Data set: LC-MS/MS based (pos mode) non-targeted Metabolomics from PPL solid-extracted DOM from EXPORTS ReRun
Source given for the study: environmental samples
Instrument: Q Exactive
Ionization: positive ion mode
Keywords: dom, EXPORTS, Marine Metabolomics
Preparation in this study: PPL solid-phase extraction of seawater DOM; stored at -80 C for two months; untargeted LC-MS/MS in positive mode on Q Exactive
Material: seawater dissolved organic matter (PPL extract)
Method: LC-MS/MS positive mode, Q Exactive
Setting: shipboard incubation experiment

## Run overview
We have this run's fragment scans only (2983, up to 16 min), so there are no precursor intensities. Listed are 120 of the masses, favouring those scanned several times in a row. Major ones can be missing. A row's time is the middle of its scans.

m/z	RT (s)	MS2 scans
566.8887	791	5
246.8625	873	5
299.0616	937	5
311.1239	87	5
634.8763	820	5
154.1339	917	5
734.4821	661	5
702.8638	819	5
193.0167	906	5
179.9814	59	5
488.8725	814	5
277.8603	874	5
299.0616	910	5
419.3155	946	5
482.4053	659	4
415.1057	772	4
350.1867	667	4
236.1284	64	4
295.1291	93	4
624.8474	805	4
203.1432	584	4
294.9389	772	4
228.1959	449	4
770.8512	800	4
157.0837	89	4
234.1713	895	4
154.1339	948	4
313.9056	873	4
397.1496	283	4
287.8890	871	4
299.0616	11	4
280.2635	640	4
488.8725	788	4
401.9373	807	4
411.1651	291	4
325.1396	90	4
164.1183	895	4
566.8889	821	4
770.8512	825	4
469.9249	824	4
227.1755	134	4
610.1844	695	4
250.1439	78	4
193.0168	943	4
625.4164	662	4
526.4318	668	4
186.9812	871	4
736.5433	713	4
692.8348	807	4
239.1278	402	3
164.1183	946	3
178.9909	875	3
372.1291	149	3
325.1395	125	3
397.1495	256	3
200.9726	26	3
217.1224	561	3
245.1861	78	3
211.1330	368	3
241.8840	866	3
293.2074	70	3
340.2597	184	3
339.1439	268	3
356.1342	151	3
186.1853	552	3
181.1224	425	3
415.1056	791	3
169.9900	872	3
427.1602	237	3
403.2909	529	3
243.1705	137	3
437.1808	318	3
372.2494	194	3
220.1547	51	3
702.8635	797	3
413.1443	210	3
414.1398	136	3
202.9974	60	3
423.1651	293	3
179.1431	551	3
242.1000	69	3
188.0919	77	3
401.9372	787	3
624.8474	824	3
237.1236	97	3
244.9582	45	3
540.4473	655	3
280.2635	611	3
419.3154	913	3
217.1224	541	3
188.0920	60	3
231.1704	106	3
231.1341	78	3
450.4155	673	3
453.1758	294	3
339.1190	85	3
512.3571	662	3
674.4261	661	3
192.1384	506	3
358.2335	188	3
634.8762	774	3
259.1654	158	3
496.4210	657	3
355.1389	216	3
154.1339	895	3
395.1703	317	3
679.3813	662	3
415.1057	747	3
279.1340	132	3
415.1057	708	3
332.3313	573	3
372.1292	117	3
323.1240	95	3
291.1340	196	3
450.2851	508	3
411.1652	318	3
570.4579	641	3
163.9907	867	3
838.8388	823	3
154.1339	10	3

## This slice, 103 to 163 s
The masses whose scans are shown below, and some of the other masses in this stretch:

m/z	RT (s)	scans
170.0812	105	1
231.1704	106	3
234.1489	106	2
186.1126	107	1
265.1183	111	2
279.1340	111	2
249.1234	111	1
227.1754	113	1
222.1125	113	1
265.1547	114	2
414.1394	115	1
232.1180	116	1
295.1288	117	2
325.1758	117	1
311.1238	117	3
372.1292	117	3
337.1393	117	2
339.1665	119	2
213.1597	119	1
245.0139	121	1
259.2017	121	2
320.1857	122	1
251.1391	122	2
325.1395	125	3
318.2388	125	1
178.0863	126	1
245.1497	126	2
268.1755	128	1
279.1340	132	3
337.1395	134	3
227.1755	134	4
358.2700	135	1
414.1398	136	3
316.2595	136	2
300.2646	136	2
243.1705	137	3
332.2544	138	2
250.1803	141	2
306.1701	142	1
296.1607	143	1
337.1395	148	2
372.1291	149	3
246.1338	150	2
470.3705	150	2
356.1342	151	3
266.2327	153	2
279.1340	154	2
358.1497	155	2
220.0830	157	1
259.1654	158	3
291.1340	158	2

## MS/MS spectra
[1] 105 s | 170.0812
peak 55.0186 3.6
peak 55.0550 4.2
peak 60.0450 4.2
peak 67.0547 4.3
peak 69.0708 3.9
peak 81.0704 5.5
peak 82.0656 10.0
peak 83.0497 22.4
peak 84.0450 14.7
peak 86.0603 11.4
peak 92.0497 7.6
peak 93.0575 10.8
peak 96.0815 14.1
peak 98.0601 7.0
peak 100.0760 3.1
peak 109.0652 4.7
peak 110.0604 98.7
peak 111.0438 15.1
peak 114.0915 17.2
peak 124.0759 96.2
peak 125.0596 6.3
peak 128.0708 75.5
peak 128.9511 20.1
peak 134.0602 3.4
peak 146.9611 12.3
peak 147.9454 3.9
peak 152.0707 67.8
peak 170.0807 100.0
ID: Ion formula C8H12NO3+; adduct and structure open. Estimated probability 0.99.
Annotated peaks:
  55.0550 = C4H7+
  60.0450 = C2H6NO+
  67.0547 = C5H7+
  81.0704 = C6H9+
  82.0656 = C5H8N+
  83.0497 = C5H7O+
  84.0450 = C4H6NO+
  86.0603 = C4H8NO+
  92.0497 = C6H6N+
  93.0575 = C6H7N+•
  96.0815 = C6H10N+
  98.0601 = C5H8NO+
  109.0652 = C7H9O+
  110.0604 = C6H8NO+
  111.0438 = C6H7O2+
  114.0915 = C6H12NO+
  124.0759 = C7H10NO+
  125.0596 = C7H9O2+
  128.0708 = C6H10NO2+
  152.0707 = C8H10NO2+
  170.0807 = C8H12NO3+ precursor

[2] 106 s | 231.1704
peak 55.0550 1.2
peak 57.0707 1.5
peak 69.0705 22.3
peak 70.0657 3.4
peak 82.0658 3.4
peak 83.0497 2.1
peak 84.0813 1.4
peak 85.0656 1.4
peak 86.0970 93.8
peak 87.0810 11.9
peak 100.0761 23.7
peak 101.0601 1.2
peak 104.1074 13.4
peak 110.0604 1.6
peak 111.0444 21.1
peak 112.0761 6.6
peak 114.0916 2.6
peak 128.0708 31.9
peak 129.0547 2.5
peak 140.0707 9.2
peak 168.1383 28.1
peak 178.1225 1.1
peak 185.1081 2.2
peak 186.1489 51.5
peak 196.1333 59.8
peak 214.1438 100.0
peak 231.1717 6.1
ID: Ion formula C11H23N2O3+; adduct and structure open. Estimated probability 1.00. Likely class: Fatty Acyls.
Annotated peaks:
  69.0705 = C5H9+
  86.0970 = C5H12N+
  87.0810 = C5H11O+
  100.0761 = C5H10NO+
  104.1074 = C5H14NO+
  111.0444 = C6H7O2+
  112.0761 = C6H10NO+
  128.0708 = C6H10NO2+
  168.1383 = C10H18NO+
  186.1489 = C10H20NO2+
  196.1333 = C11H18NO2+
  214.1438 = C11H20NO3+
  231.1717 = C11H23N2O3+ precursor

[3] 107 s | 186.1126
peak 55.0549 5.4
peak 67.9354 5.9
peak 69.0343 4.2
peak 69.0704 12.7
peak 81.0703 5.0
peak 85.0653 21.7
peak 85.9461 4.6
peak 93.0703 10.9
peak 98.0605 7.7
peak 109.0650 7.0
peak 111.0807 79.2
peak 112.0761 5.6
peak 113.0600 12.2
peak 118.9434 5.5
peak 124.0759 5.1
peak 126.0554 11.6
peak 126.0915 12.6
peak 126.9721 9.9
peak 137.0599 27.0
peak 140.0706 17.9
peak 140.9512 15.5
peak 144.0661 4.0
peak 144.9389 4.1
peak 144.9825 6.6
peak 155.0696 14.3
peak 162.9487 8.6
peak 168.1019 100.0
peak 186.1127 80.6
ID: Ion formula C9H16NO3+; adduct and structure open. Estimated probability 1.00.
Annotated peaks:
  55.0549 = C4H7+
  69.0343 = C4H5O+
  69.0704 = C5H9+
  81.0703 = C6H9+
  85.0653 = C5H9O+
  93.0703 = C7H9+
  98.0605 = C5H8NO+
  109.0650 = C7H9O+
  111.0807 = C7H11O+
  112.0761 = C6H10NO+
  113.0600 = C6H9O2+
  124.0759 = C7H10NO+
  126.0554 = C6H8NO2+
  126.0915 = C7H12NO+
  137.0599 = C8H9O2+
  140.0706 = C7H10NO2+
  168.1019 = C9H14NO2+
  186.1127 = C9H16NO3+ precursor

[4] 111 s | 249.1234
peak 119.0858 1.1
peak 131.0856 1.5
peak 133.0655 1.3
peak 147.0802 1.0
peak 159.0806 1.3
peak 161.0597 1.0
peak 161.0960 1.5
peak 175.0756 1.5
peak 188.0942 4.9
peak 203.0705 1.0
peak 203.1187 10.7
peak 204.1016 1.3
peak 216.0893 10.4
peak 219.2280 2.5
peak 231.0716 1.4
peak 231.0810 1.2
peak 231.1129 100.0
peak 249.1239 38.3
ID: Ion formula C13H17N2O3+; adduct and structure open. Estimated probability 1.00.
Annotated peaks:
  203.1187 = C12H15N2O+
  216.0893 = C12H12N2O2+•
  231.1129 = C13H15N2O2+
  249.1239 = C13H17N2O3+ precursor

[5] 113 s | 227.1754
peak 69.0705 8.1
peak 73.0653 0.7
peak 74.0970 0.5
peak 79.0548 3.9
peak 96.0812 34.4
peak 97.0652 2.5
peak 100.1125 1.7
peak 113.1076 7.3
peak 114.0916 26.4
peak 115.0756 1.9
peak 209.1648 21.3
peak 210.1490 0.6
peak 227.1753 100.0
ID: Ion formula C12H23N2O2+; adduct and structure open. Estimated probability 0.99.
Annotated peaks:
  69.0705 = C5H9+
  79.0548 = C6H7+
  96.0812 = C6H10N+
  97.0652 = C6H9O+
  100.1125 = C6H14N+
  113.1076 = C6H13N2+
  114.0916 = C6H12NO+
  115.0756 = C6H11O2+
  209.1648 = C12H21N2O+
  227.1753 = C12H23N2O2+ precursor

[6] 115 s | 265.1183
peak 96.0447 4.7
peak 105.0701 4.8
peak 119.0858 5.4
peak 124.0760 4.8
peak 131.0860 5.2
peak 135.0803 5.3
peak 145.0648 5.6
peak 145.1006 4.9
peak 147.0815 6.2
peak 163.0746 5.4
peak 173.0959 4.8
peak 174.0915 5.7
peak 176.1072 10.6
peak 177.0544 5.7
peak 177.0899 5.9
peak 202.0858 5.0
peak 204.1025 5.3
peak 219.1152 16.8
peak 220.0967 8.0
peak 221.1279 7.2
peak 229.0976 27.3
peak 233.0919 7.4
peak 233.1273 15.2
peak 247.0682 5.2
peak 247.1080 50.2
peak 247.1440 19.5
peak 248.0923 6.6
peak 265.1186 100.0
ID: Ion formula C13H17N2O4+; adduct and structure open. Estimated probability 0.99.
Annotated peaks:
  96.0447 = C5H6NO+
  105.0701 = C8H9+
  119.0858 = C9H11+
  124.0760 = C7H10NO+
  131.0860 = C10H11+
  135.0803 = C9H11O+
  145.0648 = C10H9O+
  145.1006 = C11H13+
  147.0815 = C10H11O+
  173.0959 = C12H13O+
  174.0915 = C11H12NO+
  176.1072 = C11H14NO+
  177.0544 = C10H9O3+
  202.0858 = C12H12NO2+
  204.1025 = C12H14NO2+
  220.0967 = C12H14NO3+
  229.0976 = C13H13N2O2+
  233.0919 = C12H13N2O3+
  247.1080 = C13H15N2O3+
  248.0923 = C13H14NO4+
  265.1186 = C13H17N2O4+ precursor

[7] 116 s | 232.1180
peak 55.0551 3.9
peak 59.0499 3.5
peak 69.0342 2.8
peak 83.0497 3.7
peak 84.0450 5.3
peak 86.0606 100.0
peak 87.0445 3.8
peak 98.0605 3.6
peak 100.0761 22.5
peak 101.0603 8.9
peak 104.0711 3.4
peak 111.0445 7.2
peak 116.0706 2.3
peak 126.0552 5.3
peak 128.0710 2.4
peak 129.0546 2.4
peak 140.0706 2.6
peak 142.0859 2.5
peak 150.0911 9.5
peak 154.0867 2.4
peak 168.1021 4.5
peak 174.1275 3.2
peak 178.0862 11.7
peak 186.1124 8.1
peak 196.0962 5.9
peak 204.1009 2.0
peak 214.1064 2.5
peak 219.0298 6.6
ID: Ion C10H18NO5+, likely [M+H]+ of C10H17NO5; structure open. Estimated probability 0.95. Likely class: Carboxylic acids and derivatives.
Candidates for C10H17NO5 [M+H]+, with the chance of each:
  0.15 6-(3-carboxypropylamino)-6-oxohexanoic acid, O=C(O)CCCCC(=O)NCCCC(=O)O (in silico)
  0.85 not listed
Annotated peaks:
  84.0450 = C4H6NO+
  86.0606 = C4H8NO+
  100.0761 = C5H10NO+
  101.0603 = C5H9O2+
  111.0445 = C6H7O2+
  126.0552 = C6H8NO2+
  150.0911 = C9H12NO+
  168.1021 = C9H14NO2+
  178.0862 = C10H12NO2+
  186.1124 = C9H16NO3+

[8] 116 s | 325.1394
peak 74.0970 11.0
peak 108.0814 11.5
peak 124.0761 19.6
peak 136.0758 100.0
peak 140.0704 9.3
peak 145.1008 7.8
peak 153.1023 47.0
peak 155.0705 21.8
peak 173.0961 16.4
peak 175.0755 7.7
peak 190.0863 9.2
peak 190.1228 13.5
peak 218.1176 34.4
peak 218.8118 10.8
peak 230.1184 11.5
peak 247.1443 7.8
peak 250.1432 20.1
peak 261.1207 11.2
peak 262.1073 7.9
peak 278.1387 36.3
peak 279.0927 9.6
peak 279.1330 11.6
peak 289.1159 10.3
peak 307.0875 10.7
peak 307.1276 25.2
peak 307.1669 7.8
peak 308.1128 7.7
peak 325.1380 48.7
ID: Ion formula C15H21N2O6+; adduct and structure open. Estimated probability 0.98.
Annotated peaks:
  74.0970 = C4H12N+
  108.0814 = C7H10N+
  124.0761 = C7H10NO+
  136.0758 = C8H10NO+
  140.0704 = C7H10NO2+
  145.1008 = C11H13+
  153.1023 = C8H13N2O+
  155.0705 = C8H11O3+
  173.0961 = C12H13O+
  175.0755 = C11H11O2+
  190.0863 = C11H12NO2+
  190.1228 = C12H16NO+
  218.1176 = C13H16NO2+
  230.1184 = C14H16NO2+
  247.1443 = C14H19N2O2+
  262.1073 = C14H16NO4+
  308.1128 = C15H18NO6+
  325.1380 = C15H21N2O6+ precursor

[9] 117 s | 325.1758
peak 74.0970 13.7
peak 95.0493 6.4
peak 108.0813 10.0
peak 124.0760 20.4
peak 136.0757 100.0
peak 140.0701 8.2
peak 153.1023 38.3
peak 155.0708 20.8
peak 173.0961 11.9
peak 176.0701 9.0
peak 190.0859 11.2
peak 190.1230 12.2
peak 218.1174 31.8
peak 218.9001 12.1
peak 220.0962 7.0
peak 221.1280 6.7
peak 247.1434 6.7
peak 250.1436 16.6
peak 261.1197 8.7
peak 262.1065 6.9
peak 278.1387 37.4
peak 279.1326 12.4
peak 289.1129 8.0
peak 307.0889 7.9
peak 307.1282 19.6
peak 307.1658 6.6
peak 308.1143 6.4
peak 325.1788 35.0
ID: Best ion formula, uncertain: C16H25N2O5+. Estimated probability 0.60.
Annotated peaks:
  74.0970 = C4H12N+
  95.0493 = C6H7O+
  108.0813 = C7H10N+
  124.0760 = C7H10NO+
  136.0757 = C8H10NO+
  140.0701 = C7H10NO2+
  153.1023 = C8H13N2O+
  155.0708 = C8H11O3+
  173.0961 = C12H13O+
  176.0701 = C10H10NO2+
  190.0859 = C11H12NO2+
  190.1230 = C12H16NO+
  218.1174 = C13H16NO2+
  221.1280 = C12H17N2O2+
  250.1436 = C14H20NO3+
  278.1387 = C15H20NO4+
  307.1658 = C16H23N2O4+
  325.1788 = C16H25N2O5+ precursor

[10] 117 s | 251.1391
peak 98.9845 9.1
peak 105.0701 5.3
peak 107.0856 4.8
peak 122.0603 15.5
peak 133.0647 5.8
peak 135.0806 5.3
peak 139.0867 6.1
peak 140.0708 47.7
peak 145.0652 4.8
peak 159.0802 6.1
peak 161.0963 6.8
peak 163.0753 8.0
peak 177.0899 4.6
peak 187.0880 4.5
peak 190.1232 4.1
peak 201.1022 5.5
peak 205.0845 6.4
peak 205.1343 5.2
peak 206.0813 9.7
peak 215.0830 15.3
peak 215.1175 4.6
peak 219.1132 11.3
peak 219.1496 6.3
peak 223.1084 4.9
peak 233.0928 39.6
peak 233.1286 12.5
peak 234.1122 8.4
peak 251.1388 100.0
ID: Ion formula C13H19N2O3+; adduct and structure open. Estimated probability 0.99.
Annotated peaks:
  105.0701 = C8H9+
  107.0856 = C8H11+
  122.0603 = C7H8NO+
  133.0647 = C9H9O+
  135.0806 = C9H11O+
  139.0867 = C7H11N2O+
  140.0708 = C7H10NO2+
  145.0652 = C10H9O+
  159.0802 = C11H11O+
  161.0963 = C11H13O+
  163.0753 = C10H11O2+
  187.0880 = C11H11N2O+
  190.1232 = C12H16NO+
  201.1022 = C12H13N2O+
  205.1343 = C12H17N2O+
  206.0813 = C11H12NO3+
  215.1175 = C13H15N2O+
  219.1132 = C12H15N2O2+
  223.1084 = C11H15N2O3+
  233.1286 = C13H17N2O2+
  234.1122 = C13H16NO3+
  251.1388 = C13H19N2O3+ precursor

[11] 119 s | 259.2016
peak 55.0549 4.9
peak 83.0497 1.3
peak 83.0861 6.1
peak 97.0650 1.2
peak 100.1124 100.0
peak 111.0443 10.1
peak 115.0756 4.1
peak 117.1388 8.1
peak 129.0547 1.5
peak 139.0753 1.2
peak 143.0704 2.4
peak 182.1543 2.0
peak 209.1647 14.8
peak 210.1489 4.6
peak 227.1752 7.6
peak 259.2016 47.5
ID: Ion C13H27N2O3+, likely [M+H]+ of C13H26N2O3; structure open. Estimated probability 0.99. Likely class: Fatty Acyls.
Candidates for C13H26N2O3 [M+H]+, with the chance of each:
  0.45 methyl 6-(6-aminohexylamino)-6-oxohexanoate, COC(=O)CCCCC(=O)NCCCCCCN
  0.18 7-(6-aminohexylamino)-7-oxoheptanoic acid, NCCCCCCNC(=O)CCCCCC(=O)O
  0.37 not listed
Annotated peaks:
  55.0549 = C4H7+
  83.0861 = C6H11+
  100.1124 = C6H14N+
  111.0443 = C6H7O2+
  115.0756 = C6H11O2+
  117.1388 = C6H17N2+
  209.1647 = C12H21N2O+
  210.1489 = C12H20NO2+
  227.1752 = C12H23N2O2+
  259.2016 = C13H27N2O3+ precursor

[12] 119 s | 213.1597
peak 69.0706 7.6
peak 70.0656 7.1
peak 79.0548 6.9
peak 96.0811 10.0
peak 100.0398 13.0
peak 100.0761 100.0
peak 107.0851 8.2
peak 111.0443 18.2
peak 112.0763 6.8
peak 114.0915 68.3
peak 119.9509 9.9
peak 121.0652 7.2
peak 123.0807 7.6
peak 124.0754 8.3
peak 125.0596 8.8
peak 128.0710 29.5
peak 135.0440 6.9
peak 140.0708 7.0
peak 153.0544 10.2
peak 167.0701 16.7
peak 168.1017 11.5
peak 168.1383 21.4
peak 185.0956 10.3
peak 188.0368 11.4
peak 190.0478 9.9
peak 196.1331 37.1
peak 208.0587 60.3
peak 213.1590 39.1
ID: Ion formula C11H21N2O2+; adduct and structure open. Estimated probability 0.97.
Annotated peaks:
  69.0706 = C5H9+
  70.0656 = C4H8N+
  79.0548 = C6H7+
  96.0811 = C6H10N+
  100.0398 = C4H6NO2+
  100.0761 = C5H10NO+
  107.0851 = C8H11+
  111.0443 = C6H7O2+
  112.0763 = C6H10NO+
  114.0915 = C6H12NO+
  121.0652 = C8H9O+
  123.0807 = C8H11O+
  124.0754 = C7H10NO+
  125.0596 = C7H9O2+
  128.0710 = C6H10NO2+
  140.0708 = C7H10NO2+
  168.1017 = C9H14NO2+
  168.1383 = C10H18NO+
  196.1331 = C11H18NO2+
  213.1590 = C11H21N2O2+ precursor

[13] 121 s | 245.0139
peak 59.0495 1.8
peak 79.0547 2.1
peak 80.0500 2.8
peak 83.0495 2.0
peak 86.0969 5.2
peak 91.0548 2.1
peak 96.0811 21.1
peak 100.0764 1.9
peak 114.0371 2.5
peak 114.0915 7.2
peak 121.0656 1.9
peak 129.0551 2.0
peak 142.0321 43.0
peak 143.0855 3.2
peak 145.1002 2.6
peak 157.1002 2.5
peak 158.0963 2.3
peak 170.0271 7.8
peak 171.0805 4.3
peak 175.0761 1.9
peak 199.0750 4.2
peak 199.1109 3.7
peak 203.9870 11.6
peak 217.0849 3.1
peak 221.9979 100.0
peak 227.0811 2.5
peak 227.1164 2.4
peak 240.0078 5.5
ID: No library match. No formula scored well.

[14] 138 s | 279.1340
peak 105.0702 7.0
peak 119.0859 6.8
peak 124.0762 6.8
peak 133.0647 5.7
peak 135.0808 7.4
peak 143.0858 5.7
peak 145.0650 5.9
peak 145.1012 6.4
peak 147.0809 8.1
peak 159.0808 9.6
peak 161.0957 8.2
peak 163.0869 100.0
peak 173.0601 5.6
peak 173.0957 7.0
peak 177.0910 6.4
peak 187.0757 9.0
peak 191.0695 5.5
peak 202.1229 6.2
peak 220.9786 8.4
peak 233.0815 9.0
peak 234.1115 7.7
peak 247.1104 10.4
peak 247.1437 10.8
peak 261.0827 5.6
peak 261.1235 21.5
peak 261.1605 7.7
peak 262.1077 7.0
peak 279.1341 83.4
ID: Best ion formula, uncertain: C14H19N2O4+. Estimated probability 0.76.
Annotated peaks:
  105.0702 = C8H9+
  119.0859 = C9H11+
  124.0762 = C7H10NO+
  133.0647 = C9H9O+
  135.0808 = C9H11O+
  143.0858 = C11H11+
  145.0650 = C10H9O+
  145.1012 = C11H13+
  147.0809 = C10H11O+
  159.0808 = C11H11O+
  161.0957 = C11H13O+
  163.0869 = C9H11N2O+
  173.0601 = C11H9O2+
  173.0957 = C12H13O+
  177.0910 = C11H13O2+
  187.0757 = C12H11O2+
  202.1229 = C13H16NO+
  233.0815 = C13H13O4+
  261.1235 = C14H17N2O3+
  262.1077 = C14H16NO4+
  279.1341 = C14H19N2O4+ precursor

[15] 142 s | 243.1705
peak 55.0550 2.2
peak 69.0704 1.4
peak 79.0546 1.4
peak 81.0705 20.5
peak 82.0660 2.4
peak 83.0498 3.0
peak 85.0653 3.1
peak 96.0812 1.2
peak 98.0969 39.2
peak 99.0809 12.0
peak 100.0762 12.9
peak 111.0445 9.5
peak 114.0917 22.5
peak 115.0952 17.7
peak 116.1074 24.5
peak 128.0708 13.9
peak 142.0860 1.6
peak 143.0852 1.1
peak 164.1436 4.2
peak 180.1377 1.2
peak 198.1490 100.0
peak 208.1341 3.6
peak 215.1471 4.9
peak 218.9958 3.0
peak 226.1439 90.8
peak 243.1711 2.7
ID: Ion formula C12H23N2O3+; adduct and structure open. Estimated probability 1.00.
Annotated peaks:
  81.0705 = C6H9+
  98.0969 = C6H12N+
  99.0809 = C6H11O+
  100.0762 = C5H10NO+
  111.0445 = C6H7O2+
  114.0917 = C6H12NO+
  116.1074 = C6H14NO+
  128.0708 = C6H10NO2+
  164.1436 = C11H18N+
  198.1490 = C11H20NO2+
  226.1439 = C12H20NO3+
  243.1711 = C12H23N2O3+ precursor

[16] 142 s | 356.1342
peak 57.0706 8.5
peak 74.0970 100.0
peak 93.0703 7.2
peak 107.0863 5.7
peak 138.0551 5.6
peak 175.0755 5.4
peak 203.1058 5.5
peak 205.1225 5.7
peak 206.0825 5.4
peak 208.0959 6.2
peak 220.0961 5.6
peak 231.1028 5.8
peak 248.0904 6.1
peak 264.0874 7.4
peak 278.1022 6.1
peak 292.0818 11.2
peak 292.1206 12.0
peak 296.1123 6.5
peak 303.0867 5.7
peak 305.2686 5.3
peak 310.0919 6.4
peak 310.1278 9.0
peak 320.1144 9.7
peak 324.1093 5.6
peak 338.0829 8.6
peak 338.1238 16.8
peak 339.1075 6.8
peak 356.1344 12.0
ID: Ion formula C16H22NO8+; adduct and structure open. Estimated probability 0.94.
Annotated peaks:
  57.0706 = C4H9+
  74.0970 = C4H12N+
  93.0703 = C7H9+
  107.0863 = C8H11+
  138.0551 = C7H8NO2+
  175.0755 = C11H11O2+
  205.1225 = C13H17O2+
  206.0825 = C11H12NO3+
  231.1028 = C14H15O3+
  264.0874 = C13H14NO5+
  278.1022 = C14H16NO5+
  292.0818 = C14H14NO6+
  303.0867 = C16H15O6+
  310.0919 = C14H16NO7+
  320.1144 = C16H18NO6+
  324.1093 = C15H18NO7+
  338.1238 = C16H20NO7+
  339.1075 = C16H19O8+
  356.1344 = C16H22NO8+ precursor

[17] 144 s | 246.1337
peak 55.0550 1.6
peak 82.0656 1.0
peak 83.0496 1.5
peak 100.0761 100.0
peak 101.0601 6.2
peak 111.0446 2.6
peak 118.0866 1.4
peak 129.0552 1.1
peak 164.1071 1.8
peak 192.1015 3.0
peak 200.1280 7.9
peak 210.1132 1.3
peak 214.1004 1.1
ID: Ion C11H20NO5+, likely [M+H]+ of C11H19NO5; structure open. Estimated probability 1.00.
Candidates for C11H19NO5 [M+H]+, with the chance of each:
  0.15 O=C(O)CCCCNC(=O)CCCCC(=O)O (in silico)
  0.03 6-[(3-hydroxyoxolan-3-yl)methylamino]-6-oxohexanoic acid, O=C(O)CCCCC(=O)NCC1(O)CCOC1
  0.82 not listed
Annotated peaks:
  100.0761 = C5H10NO+
  101.0601 = C5H9O2+
  200.1280 = C10H18NO3+

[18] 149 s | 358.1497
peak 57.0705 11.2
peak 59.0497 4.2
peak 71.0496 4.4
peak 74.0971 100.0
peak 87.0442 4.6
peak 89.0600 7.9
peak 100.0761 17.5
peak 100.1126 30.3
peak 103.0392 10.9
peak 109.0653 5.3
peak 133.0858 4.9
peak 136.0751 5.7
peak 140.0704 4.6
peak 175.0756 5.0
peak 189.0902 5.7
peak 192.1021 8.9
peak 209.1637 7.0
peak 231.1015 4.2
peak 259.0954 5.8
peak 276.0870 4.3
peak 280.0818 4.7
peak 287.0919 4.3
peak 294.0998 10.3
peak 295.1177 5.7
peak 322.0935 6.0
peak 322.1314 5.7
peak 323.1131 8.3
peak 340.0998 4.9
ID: Ion formula C16H24NO8+; adduct and structure open. This ion alone may not settle the call. Estimated probability 0.91.
Annotated peaks:
  57.0705 = C4H9+
  59.0497 = C3H7O+
  71.0496 = C4H7O+
  74.0971 = C4H12N+
  87.0442 = C4H7O2+
  89.0600 = C4H9O2+
  100.0761 = C5H10NO+
  100.1126 = C6H14N+
  103.0392 = C4H7O3+
  109.0653 = C7H9O+
  133.0858 = C6H13O3+
  136.0751 = C8H10NO+
  140.0704 = C7H10NO2+
  175.0756 = C11H11O2+
  192.1021 = C11H14NO2+
  231.1015 = C14H15O3+
  276.0870 = C14H14NO5+
  280.0818 = C13H14NO6+
  287.0919 = C16H15O5+
  295.1177 = C15H19O6+
  323.1131 = C16H19O7+

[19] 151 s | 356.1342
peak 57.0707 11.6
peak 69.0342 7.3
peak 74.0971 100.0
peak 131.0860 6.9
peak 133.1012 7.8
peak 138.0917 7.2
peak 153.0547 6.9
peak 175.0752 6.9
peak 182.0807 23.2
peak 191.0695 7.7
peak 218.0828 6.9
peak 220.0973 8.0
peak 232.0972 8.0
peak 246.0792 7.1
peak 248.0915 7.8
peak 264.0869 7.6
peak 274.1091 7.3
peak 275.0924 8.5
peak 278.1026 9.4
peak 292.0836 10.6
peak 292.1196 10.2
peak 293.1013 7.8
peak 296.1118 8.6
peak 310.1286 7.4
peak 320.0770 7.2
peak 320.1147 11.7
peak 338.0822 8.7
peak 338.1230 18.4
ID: Ion formula C16H22NO8+; adduct and structure open. Estimated probability 0.98.
Annotated peaks:
  57.0707 = C4H9+
  69.0342 = C4H5O+
  74.0971 = C4H12N+
  131.0860 = C10H11+
  133.1012 = C10H13+
  138.0917 = C8H12NO+
  153.0547 = C8H9O3+
  175.0752 = C11H11O2+
  182.0807 = C9H12NO3+
  220.0973 = C12H14NO3+
  232.0972 = C13H14NO3+
  248.0915 = C13H14NO4+
  264.0869 = C13H14NO5+
  275.0924 = C15H15O5+
  278.1026 = C14H16NO5+
  292.1196 = C15H18NO5+
  310.1286 = C15H20NO6+

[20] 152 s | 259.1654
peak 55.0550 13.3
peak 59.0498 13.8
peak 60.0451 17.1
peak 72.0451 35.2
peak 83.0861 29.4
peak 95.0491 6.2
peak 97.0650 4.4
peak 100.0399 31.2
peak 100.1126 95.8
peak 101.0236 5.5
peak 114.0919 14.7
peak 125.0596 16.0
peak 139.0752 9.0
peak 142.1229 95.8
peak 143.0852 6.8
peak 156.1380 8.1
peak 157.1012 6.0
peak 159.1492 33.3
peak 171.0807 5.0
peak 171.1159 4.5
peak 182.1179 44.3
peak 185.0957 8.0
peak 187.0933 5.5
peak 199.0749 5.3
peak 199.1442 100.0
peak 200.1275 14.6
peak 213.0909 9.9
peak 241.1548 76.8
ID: Ion C12H23N2O4+, likely [M+H]+ of C12H22N2O4; structure open. Estimated probability 0.97.
Candidates for C12H22N2O4 [M+H]+, with the chance of each:
  0.17 CC(=O)NCCCCCCNC(=O)CCC(=O)O (in silico)
  0.83 not listed
Annotated peaks:
  55.0550 = C4H7+
  59.0498 = C3H7O+
  60.0451 = C2H6NO+
  72.0451 = C3H6NO+
  83.0861 = C6H11+
  95.0491 = C6H7O+
  97.0650 = C6H9O+
  100.0399 = C4H6NO2+
  100.1126 = C6H14N+
  101.0236 = C4H5O3+
  114.0919 = C6H12NO+
  125.0596 = C7H9O2+
  139.0752 = C8H11O2+
  142.1229 = C8H16NO+
  143.0852 = C11H11+
  156.1380 = C9H18NO+
  159.1492 = C8H19N2O+
  182.1179 = C10H16NO2+
  199.1442 = C10H19N2O2+
  241.1548 = C12H21N2O3+

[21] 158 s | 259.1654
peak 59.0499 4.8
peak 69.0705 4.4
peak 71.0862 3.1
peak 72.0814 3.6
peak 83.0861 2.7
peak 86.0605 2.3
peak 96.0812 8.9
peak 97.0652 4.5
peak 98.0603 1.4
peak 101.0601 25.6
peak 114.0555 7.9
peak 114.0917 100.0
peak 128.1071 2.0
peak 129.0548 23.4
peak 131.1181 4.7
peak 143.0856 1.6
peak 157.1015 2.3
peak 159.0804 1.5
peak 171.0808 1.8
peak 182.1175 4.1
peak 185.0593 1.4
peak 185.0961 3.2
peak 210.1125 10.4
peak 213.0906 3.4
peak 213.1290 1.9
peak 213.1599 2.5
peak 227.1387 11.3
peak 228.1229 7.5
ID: Ion C12H23N2O4+, likely [M+H]+ of C12H22N2O4; structure open. Estimated probability 0.92. Likely class: Fatty Acyls.
Annotated peaks:
  59.0499 = C3H7O+
  69.0705 = C5H9+
  96.0812 = C6H10N+
  97.0652 = C6H9O+
  101.0601 = C5H9O2+
  114.0555 = C5H8NO2+
  114.0917 = C6H12NO+
  129.0548 = C6H9O3+
  131.1181 = C6H15N2O+
  182.1175 = C10H16NO2+
  210.1125 = C11H16NO3+
  227.1387 = C11H19N2O3+
  228.1229 = C11H18NO4+

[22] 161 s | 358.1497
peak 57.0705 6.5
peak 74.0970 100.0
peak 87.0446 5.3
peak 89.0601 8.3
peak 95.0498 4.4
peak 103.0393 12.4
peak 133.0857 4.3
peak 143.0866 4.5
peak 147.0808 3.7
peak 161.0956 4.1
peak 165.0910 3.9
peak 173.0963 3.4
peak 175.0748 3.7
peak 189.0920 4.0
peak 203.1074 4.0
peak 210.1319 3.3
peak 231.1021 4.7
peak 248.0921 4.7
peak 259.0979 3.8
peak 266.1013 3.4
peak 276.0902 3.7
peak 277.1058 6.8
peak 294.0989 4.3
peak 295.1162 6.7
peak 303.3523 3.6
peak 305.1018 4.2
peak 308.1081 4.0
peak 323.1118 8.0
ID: Best ion formula, uncertain: C16H24NO8+. Estimated probability 0.68.
Annotated peaks:
  57.0705 = C4H9+
  87.0446 = C4H7O2+
  89.0601 = C4H9O2+
  95.0498 = C6H7O+
  103.0393 = C4H7O3+
  133.0857 = C6H13O3+
  143.0866 = C11H11+
  161.0956 = C11H13O+
  189.0920 = C12H13O2+
  203.1074 = C13H15O2+
  231.1021 = C14H15O3+
  248.0921 = C13H14NO4+
  305.1018 = C16H17O6+

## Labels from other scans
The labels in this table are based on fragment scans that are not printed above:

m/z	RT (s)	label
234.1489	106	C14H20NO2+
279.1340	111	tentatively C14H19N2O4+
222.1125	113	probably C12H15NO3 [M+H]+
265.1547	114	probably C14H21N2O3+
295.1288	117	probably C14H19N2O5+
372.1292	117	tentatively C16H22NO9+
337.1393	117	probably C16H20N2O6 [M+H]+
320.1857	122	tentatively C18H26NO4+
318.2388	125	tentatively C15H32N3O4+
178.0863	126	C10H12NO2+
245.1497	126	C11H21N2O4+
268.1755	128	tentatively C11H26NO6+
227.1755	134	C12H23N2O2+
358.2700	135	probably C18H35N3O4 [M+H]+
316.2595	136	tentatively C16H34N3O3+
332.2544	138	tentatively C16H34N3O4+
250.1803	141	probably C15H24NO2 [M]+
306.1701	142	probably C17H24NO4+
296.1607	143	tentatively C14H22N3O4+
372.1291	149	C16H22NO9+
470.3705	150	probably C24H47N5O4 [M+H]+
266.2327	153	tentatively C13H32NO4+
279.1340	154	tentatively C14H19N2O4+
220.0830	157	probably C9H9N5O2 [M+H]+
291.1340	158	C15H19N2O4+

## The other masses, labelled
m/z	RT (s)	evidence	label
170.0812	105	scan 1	C8H12NO3+
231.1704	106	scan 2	C11H23N2O3+
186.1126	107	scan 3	C9H16NO3+
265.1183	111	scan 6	C13H17N2O4+
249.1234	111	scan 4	C13H17N2O3+
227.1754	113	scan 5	C12H23N2O2+
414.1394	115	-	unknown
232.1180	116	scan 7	probably C10H17NO5 [M+H]+
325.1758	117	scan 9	tentatively C16H25N2O5+
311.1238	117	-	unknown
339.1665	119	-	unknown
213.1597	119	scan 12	C11H21N2O2+
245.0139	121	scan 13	unknown
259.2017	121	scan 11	probably C13H26N2O3 [M+H]+
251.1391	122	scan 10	C13H19N2O3+
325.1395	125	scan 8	C15H21N2O6+
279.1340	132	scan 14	tentatively C14H19N2O4+
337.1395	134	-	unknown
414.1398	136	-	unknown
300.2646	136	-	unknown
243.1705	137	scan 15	C12H23N2O3+
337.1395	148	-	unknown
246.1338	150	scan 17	probably C11H19NO5 [M+H]+
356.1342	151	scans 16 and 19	C16H22NO8+
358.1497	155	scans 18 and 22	probably C16H24NO8+
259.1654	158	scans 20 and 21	probably C12H22N2O4 [M+H]+